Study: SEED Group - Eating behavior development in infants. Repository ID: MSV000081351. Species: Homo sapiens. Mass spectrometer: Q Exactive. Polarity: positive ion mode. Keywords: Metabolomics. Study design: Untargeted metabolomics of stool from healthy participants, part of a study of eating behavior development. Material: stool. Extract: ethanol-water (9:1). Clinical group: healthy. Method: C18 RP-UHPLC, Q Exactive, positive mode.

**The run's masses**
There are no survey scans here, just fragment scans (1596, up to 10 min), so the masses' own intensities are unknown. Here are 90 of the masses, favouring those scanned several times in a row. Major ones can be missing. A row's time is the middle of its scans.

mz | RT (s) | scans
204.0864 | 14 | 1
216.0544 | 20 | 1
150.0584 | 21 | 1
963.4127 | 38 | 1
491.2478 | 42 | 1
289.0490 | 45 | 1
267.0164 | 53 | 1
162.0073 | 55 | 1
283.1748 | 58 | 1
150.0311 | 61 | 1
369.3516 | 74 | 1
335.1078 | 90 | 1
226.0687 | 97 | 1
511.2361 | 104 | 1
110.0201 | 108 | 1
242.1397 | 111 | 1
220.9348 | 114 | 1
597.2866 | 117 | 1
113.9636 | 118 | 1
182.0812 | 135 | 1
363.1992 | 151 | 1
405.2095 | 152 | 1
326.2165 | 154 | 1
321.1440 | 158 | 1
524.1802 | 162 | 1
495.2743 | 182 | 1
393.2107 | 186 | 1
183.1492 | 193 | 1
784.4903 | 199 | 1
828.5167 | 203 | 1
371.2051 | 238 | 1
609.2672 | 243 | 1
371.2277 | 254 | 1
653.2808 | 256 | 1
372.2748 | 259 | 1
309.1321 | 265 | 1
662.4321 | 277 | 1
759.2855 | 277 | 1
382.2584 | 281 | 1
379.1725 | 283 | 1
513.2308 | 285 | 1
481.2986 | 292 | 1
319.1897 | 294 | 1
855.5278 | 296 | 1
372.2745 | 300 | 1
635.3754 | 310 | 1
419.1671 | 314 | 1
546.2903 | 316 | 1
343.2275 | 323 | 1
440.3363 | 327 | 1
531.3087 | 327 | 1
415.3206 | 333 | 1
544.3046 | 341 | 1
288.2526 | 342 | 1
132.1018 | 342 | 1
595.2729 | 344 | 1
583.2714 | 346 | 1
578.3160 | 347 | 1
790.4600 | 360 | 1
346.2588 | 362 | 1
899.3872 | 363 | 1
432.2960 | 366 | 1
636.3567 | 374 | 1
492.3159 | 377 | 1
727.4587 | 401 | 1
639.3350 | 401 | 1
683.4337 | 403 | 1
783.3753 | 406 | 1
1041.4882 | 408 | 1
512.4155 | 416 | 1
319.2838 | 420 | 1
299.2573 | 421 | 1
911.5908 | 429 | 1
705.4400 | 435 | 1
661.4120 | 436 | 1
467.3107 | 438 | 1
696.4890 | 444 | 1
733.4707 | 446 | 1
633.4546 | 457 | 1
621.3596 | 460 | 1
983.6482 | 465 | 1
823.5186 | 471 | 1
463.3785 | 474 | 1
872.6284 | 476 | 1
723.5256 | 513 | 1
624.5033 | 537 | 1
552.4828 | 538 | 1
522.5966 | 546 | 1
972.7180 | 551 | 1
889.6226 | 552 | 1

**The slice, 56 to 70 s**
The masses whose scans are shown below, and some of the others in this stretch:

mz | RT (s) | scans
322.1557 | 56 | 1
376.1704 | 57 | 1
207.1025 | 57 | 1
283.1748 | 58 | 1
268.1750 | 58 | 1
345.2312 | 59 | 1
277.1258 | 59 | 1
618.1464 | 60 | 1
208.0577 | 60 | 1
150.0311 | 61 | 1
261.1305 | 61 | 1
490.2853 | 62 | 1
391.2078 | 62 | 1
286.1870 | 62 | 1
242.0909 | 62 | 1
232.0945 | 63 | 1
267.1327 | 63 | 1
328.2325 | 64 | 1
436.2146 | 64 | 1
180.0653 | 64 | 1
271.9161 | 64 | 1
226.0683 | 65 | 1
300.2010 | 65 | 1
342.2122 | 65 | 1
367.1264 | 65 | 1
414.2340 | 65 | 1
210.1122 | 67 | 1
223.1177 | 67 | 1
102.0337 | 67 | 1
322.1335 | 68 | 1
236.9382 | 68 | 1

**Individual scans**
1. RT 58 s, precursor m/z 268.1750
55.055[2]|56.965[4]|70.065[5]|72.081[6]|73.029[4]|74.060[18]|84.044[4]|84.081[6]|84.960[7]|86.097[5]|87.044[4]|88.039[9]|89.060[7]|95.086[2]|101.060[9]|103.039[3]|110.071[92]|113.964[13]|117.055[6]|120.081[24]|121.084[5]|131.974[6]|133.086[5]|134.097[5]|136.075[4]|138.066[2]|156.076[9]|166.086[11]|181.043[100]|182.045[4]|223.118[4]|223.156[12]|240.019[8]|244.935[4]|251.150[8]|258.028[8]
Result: Tentative composition C11H26NO6+. This spectrum alone may not be enough to confirm it.

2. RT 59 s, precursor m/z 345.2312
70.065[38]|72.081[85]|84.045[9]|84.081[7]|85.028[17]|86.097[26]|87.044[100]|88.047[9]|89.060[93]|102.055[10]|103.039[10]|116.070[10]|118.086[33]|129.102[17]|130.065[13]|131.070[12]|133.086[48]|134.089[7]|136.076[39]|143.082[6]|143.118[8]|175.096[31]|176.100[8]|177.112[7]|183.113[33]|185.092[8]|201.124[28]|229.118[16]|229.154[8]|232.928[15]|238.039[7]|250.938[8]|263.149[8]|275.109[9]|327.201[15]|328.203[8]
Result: Tentative composition C14H34NO8+. What was isolated is the M+1 isotope of that ion.

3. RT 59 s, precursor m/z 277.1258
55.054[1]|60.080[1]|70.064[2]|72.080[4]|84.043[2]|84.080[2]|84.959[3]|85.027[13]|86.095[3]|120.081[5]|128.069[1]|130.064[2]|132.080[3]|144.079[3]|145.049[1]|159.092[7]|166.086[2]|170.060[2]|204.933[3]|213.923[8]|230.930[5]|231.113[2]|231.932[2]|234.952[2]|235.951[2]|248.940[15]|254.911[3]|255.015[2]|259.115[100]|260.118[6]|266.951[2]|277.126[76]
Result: Tentative composition C10H22NaO7+. Another ion of the same compound would help confirm this.
Peak assignments:
  277.126 = C10H22NaO7+ precursor
  259.115 = C10H20NaO6+

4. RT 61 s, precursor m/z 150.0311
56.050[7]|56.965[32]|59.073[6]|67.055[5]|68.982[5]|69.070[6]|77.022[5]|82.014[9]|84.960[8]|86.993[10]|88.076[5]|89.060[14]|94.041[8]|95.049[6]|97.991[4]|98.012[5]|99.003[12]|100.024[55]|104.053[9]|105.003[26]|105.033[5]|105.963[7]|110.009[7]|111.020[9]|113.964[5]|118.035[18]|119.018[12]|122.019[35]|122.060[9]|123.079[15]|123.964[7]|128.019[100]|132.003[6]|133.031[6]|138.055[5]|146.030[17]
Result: Fragments with one fitting formula: 89.060 C4H9O2+, 69.070 C5H9+, 56.050 C3H6N+. No formula scored well. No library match.

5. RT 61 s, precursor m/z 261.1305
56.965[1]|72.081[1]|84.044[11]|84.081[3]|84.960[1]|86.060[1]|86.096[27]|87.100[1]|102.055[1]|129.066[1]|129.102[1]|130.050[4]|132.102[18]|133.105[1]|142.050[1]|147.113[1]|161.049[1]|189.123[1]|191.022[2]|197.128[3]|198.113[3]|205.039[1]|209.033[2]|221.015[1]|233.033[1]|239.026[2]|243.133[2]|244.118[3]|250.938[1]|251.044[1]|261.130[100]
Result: Fragments with one fitting formula: 132.102 C6H14NO2+, 86.096 C5H12N+, 84.081 C5H10N+, 84.044 C4H6NO+. No formula scored well. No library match.

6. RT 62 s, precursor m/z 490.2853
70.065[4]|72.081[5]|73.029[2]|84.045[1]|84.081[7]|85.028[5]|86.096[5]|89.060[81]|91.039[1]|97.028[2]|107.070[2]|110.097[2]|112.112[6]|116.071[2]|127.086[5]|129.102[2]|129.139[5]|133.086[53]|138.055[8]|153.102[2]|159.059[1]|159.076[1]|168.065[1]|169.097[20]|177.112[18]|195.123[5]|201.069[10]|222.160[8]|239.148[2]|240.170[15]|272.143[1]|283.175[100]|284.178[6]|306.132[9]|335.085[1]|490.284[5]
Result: Fragments with one fitting formula: 169.097 C8H13N2O2+, 129.139 C7H17N2+, 112.112 C7H14N+, 89.060 C4H9O2+, 86.096 C5H12N+, 84.081 C5H10N+, 72.081 C4H10N+. No formula scored well. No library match.

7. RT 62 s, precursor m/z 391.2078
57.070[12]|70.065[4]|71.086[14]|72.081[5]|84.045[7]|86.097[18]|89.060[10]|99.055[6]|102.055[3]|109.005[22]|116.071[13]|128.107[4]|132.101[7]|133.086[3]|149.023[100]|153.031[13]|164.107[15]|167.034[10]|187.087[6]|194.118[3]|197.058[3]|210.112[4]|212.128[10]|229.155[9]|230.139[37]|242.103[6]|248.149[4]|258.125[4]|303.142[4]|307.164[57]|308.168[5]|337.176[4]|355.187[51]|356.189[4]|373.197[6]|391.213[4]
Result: Ion C17H31N2O8+, likely [M+H]+ of C17H30N2O8; structure open. Class: Carboxylic acids and derivatives. A better scan would help confirm this.
Candidates for C17H30N2O8 [M+H]+, with the chance of each:
  0.13 CC(C)CC(NCC(=O)C(O)C(O)C(O)CO)C(=O)N1CCCC1C(=O)O (in silico)
  0.87 something else
Peak assignments:
  373.197 = C17H29N2O7+
  355.187 = C17H27N2O6+
  307.164 = C16H23N2O4+
  248.149 = C11H22NO5+
  242.103 = C11H16NO5+
  230.139 = C11H20NO4+
  229.155 = C11H21N2O3+
  212.128 = C11H18NO3+
  187.087 = C11H11N2O+
  167.034 = C8H7O4+
  164.107 = C10H14NO+
  149.023 = C8H5O3+
  132.101 = C6H14NO2+
  116.071 = C5H10NO2+
  99.055 = C4H7N2O+
  89.060 = C4H9O2+
  86.097 = C5H12N+
  84.045 = C4H6NO+
  72.081 = C4H10N+
  71.086 = C5H11+
  70.065 = C4H8N+
  57.070 = C4H9+

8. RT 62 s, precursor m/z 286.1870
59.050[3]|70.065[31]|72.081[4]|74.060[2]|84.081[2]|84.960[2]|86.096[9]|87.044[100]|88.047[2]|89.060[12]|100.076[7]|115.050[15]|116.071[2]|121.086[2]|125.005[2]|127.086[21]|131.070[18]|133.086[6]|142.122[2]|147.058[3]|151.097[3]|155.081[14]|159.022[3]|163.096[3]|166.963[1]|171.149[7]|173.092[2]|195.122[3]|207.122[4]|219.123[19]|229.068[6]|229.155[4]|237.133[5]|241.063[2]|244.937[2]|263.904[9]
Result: Tentative composition C12H24N5O3+. Another ion of the same compound would help confirm this.
Peak assignments:
  229.155 = C11H21N2O3+
  171.149 = C9H19N2O+
  155.081 = C7H11N2O2+
  131.070 = C6H11O3+
  127.086 = C6H11N2O+
  115.050 = C4H7N2O2+
  100.076 = C5H10NO+
  87.044 = C4H7O2+
  86.096 = C5H12N+
  70.065 = C4H8N+

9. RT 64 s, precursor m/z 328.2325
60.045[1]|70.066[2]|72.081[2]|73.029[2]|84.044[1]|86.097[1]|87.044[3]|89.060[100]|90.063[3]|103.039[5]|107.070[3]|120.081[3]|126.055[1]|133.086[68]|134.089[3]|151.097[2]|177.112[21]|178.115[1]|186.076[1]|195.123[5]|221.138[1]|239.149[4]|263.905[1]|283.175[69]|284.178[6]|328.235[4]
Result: Ion C14H34NO7+, likely [M+NH4]+ of C14H30O7; structure open. Class: Organooxygen compounds.
Candidates for C14H30O7 [M+NH4]+, with the chance of each:
  0.55 CCOCCOCCOCCOCCOCCOCCO
  0.45 something else
Peak assignments:
  328.235 = C14H34NO7+ precursor
  283.175 = C12H27O7+
  195.123 = C8H19O5+
  177.112 = C8H17O4+
  103.039 = C4H7O3+
  89.060 = C4H9O2+

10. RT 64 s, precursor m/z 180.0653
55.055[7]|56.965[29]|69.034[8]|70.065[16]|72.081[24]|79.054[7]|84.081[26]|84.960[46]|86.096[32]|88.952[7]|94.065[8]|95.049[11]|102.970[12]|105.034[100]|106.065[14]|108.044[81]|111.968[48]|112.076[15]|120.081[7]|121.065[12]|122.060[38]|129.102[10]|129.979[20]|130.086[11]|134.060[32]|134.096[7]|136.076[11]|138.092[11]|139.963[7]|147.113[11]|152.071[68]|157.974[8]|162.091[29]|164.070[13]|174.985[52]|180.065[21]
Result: Tentative composition C9H10NO3+.

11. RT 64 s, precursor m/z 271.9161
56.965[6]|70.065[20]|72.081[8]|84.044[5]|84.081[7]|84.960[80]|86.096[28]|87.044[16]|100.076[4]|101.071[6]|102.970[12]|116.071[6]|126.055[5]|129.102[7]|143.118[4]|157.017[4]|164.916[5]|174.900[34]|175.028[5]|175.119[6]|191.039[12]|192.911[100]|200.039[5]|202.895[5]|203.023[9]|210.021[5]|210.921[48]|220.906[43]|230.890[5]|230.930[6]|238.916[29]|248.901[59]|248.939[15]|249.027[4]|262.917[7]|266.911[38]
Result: Reads as inorganic or metal-containing ion.

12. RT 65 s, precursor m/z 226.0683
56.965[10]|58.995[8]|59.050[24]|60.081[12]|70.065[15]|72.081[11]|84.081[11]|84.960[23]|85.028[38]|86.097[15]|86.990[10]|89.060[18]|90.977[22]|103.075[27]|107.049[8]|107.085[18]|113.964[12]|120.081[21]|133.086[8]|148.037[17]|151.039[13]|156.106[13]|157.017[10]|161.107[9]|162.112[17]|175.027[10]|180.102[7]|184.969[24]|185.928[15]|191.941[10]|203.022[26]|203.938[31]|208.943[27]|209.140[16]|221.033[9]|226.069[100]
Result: Ion formula C8H13NNaO5+; adduct and structure open. Another ion of the same compound would help confirm this.

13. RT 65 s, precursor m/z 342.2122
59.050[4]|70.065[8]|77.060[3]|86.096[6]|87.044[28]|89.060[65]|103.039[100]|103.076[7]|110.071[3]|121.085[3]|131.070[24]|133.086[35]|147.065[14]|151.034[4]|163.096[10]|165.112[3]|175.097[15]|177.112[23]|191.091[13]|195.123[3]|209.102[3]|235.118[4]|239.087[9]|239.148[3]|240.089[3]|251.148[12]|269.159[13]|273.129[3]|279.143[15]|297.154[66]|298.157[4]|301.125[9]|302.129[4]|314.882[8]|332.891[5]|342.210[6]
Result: Tentatively CCOC(=O)COCCOCCOCCOCCOCCO or a related isomer (C14H28O8, [M+NH4]+).
Candidates for C14H28O8 [M+NH4]+, with the chance of each:
  0.42 CCOC(=O)COCCOCCOCCOCCOCCO
  0.58 something else
Peak assignments:
  342.210 = C14H32NO8+ precursor
  297.154 = C12H25O8+
  279.143 = C12H23O7+
  269.159 = C11H25O7+
  251.148 = C11H23O6+
  177.112 = C8H17O4+
  175.097 = C8H15O4+
  163.096 = C7H15O4+
  147.065 = C6H11O4+
  131.070 = C6H11O3+
  103.076 = C5H11O2+
  103.039 = C4H7O3+
  89.060 = C4H9O2+
  87.044 = C4H7O2+
  59.050 = C3H7O+

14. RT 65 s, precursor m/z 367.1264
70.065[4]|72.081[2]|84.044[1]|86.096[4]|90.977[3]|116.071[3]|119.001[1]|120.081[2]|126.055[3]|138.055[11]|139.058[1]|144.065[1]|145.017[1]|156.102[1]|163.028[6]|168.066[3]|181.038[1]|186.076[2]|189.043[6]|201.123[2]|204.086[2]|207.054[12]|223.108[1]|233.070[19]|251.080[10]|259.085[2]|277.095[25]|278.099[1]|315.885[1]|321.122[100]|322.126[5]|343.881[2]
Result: Tentative composition C18H20N2NaO5+. Another ion of the same compound would help confirm this.
Peak assignments:
  321.122 = C17H18N2NaO3+
  277.095 = C15H14N2NaO2+
  251.080 = C13H12N2NaO2+
  233.070 = C13H10N2NaO+
  189.043 = C11H6N2Na+
  138.055 = C7H8NO2+
  70.065 = C4H8N+

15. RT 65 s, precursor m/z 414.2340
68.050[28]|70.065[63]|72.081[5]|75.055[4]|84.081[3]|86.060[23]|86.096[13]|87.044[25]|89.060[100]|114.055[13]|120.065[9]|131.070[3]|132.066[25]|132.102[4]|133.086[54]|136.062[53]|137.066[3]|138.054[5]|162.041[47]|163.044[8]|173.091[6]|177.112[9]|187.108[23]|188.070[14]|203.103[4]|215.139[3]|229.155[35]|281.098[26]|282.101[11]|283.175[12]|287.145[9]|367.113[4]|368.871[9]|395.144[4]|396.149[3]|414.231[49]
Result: Tentative composition C17H36NO10+.
Peak assignments:
  414.231 = C17H36NO10+ precursor
  283.175 = C12H27O7+
  177.112 = C8H17O4+
  138.054 = C7H8NO2+
  132.066 = C5H10NO3+
  120.065 = C4H10NO3+
  114.055 = C5H8NO2+
  89.060 = C4H9O2+
  87.044 = C4H7O2+
  86.096 = C5H12N+
  86.060 = C4H8NO+
  72.081 = C4H10N+
  70.065 = C4H8N+
  68.050 = C4H6N+

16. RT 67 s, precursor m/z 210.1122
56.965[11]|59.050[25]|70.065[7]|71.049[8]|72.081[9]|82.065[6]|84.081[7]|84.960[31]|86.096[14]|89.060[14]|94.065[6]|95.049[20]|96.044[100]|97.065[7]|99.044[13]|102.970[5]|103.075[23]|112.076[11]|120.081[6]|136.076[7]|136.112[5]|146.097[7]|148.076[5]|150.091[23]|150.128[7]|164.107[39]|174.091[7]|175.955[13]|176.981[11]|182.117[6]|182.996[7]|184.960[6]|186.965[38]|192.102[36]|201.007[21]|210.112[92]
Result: Ion C11H16NO3+, likely [M+H]+ of C11H15NO3; structure open.
Candidates for C11H15NO3 [M+H]+, with the chance of each:
  0.06 C=C1OCC2C(=O)NC=CC2C1(O)CC
  0.05 5-oxa-10-azatricyclo[8.3.0.02,6]tridecane-4,11-dione, O=C1CC2C(CCCN3C(=O)CCC23)O1
  0.89 something else
Peak assignments:
  210.112 = C11H16NO3+ precursor
  192.102 = C11H14NO2+
  182.117 = C10H16NO2+
  174.091 = C11H12NO+
  164.107 = C10H14NO+
  150.091 = C9H12NO+
  148.076 = C9H10NO+
  146.097 = C10H12N+
  136.112 = C9H14N+
  136.076 = C8H10NO+
  120.081 = C8H10N+
  112.076 = C6H10NO+
  103.075 = C5H11O2+
  99.044 = C5H7O2+
  97.065 = C6H9O+
  96.044 = C5H6NO+
  95.049 = C6H7O+
  94.065 = C6H8N+
  86.096 = C5H12N+
  84.081 = C5H10N+
  82.065 = C5H8N+
  72.081 = C4H10N+
  71.049 = C4H7O+
  70.065 = C4H8N+
  59.050 = C3H7O+

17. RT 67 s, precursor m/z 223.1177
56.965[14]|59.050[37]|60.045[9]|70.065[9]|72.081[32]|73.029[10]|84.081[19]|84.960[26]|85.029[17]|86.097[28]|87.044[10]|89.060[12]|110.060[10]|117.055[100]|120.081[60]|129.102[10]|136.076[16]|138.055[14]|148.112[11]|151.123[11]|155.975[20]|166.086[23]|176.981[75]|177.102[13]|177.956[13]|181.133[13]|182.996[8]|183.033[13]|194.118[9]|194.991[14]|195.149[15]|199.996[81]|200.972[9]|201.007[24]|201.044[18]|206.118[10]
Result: Fragments with one fitting formula: 151.123 C9H15N2+, 138.055 C7H8NO2+, 136.076 C8H10NO+, 120.081 C8H10N+, 117.055 C5H9O3+, 110.060 C6H8NO+, 89.060 C4H9O2+, 87.044 C4H7O2+, 86.097 C5H12N+, 84.081 C5H10N+, 73.029 C3H5O2+, 72.081 C4H10N+, 70.065 C4H8N+, 60.045 C2H6NO+, 59.050 C3H7O+. No formula scored well. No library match.

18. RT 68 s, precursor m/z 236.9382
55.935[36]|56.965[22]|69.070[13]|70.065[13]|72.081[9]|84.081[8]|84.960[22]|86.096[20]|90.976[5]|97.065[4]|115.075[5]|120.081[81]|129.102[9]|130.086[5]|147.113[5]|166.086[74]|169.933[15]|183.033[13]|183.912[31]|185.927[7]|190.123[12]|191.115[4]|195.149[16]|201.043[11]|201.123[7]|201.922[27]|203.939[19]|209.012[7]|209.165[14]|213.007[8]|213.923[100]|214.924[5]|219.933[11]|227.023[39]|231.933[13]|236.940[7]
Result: Probably not a sample metabolite as such: iron adduct ion, FeC4H7NO5S+.

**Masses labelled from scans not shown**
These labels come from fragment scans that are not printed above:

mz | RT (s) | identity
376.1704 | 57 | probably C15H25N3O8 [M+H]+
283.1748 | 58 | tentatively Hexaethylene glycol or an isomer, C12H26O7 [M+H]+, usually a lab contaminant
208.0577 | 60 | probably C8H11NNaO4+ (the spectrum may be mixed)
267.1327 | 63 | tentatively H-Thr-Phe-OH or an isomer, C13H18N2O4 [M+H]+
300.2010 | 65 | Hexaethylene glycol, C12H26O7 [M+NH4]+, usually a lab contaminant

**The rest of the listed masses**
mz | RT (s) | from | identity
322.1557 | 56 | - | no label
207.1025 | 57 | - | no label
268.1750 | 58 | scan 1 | tentatively C11H26NO6+
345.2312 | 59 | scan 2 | perhaps an isotope peak of C14H34NO8+
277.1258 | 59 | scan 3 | tentatively C10H22NaO7+
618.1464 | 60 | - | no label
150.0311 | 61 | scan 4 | no label
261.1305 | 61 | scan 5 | no label
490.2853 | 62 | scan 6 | no label
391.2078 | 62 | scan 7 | probably C17H30N2O8 [M+H]+
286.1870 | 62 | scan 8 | tentatively C12H24N5O3+
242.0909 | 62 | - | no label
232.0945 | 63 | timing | probably [M+Na]+ of the molecule that gives 210.1122 (C11H15NO3)
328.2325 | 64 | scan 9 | probably C14H30O7 [M+NH4]+
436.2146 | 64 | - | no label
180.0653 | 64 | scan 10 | tentatively C9H10NO3+
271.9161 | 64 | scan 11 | probably an inorganic or metal-containing ion
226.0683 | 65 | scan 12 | probably C8H13NNaO5+
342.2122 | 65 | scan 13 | tentatively CCOC(=O)COCCOCCOCCOCCOCCO or an isomer, C14H28O8 [M+NH4]+, usually a lab contaminant
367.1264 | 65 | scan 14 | tentatively C18H20N2NaO5+
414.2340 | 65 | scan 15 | tentatively C17H36NO10+
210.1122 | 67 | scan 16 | probably C11H15NO3 [M+H]+
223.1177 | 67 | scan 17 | no label
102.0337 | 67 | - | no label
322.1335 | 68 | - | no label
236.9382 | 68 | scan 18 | probably an iron adduct ion

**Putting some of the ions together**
- At 67 s, 2 masses probably come from one molecule, C11H15NO3: 210.1122 [M+H]+ and 232.0945 [M+Na]+.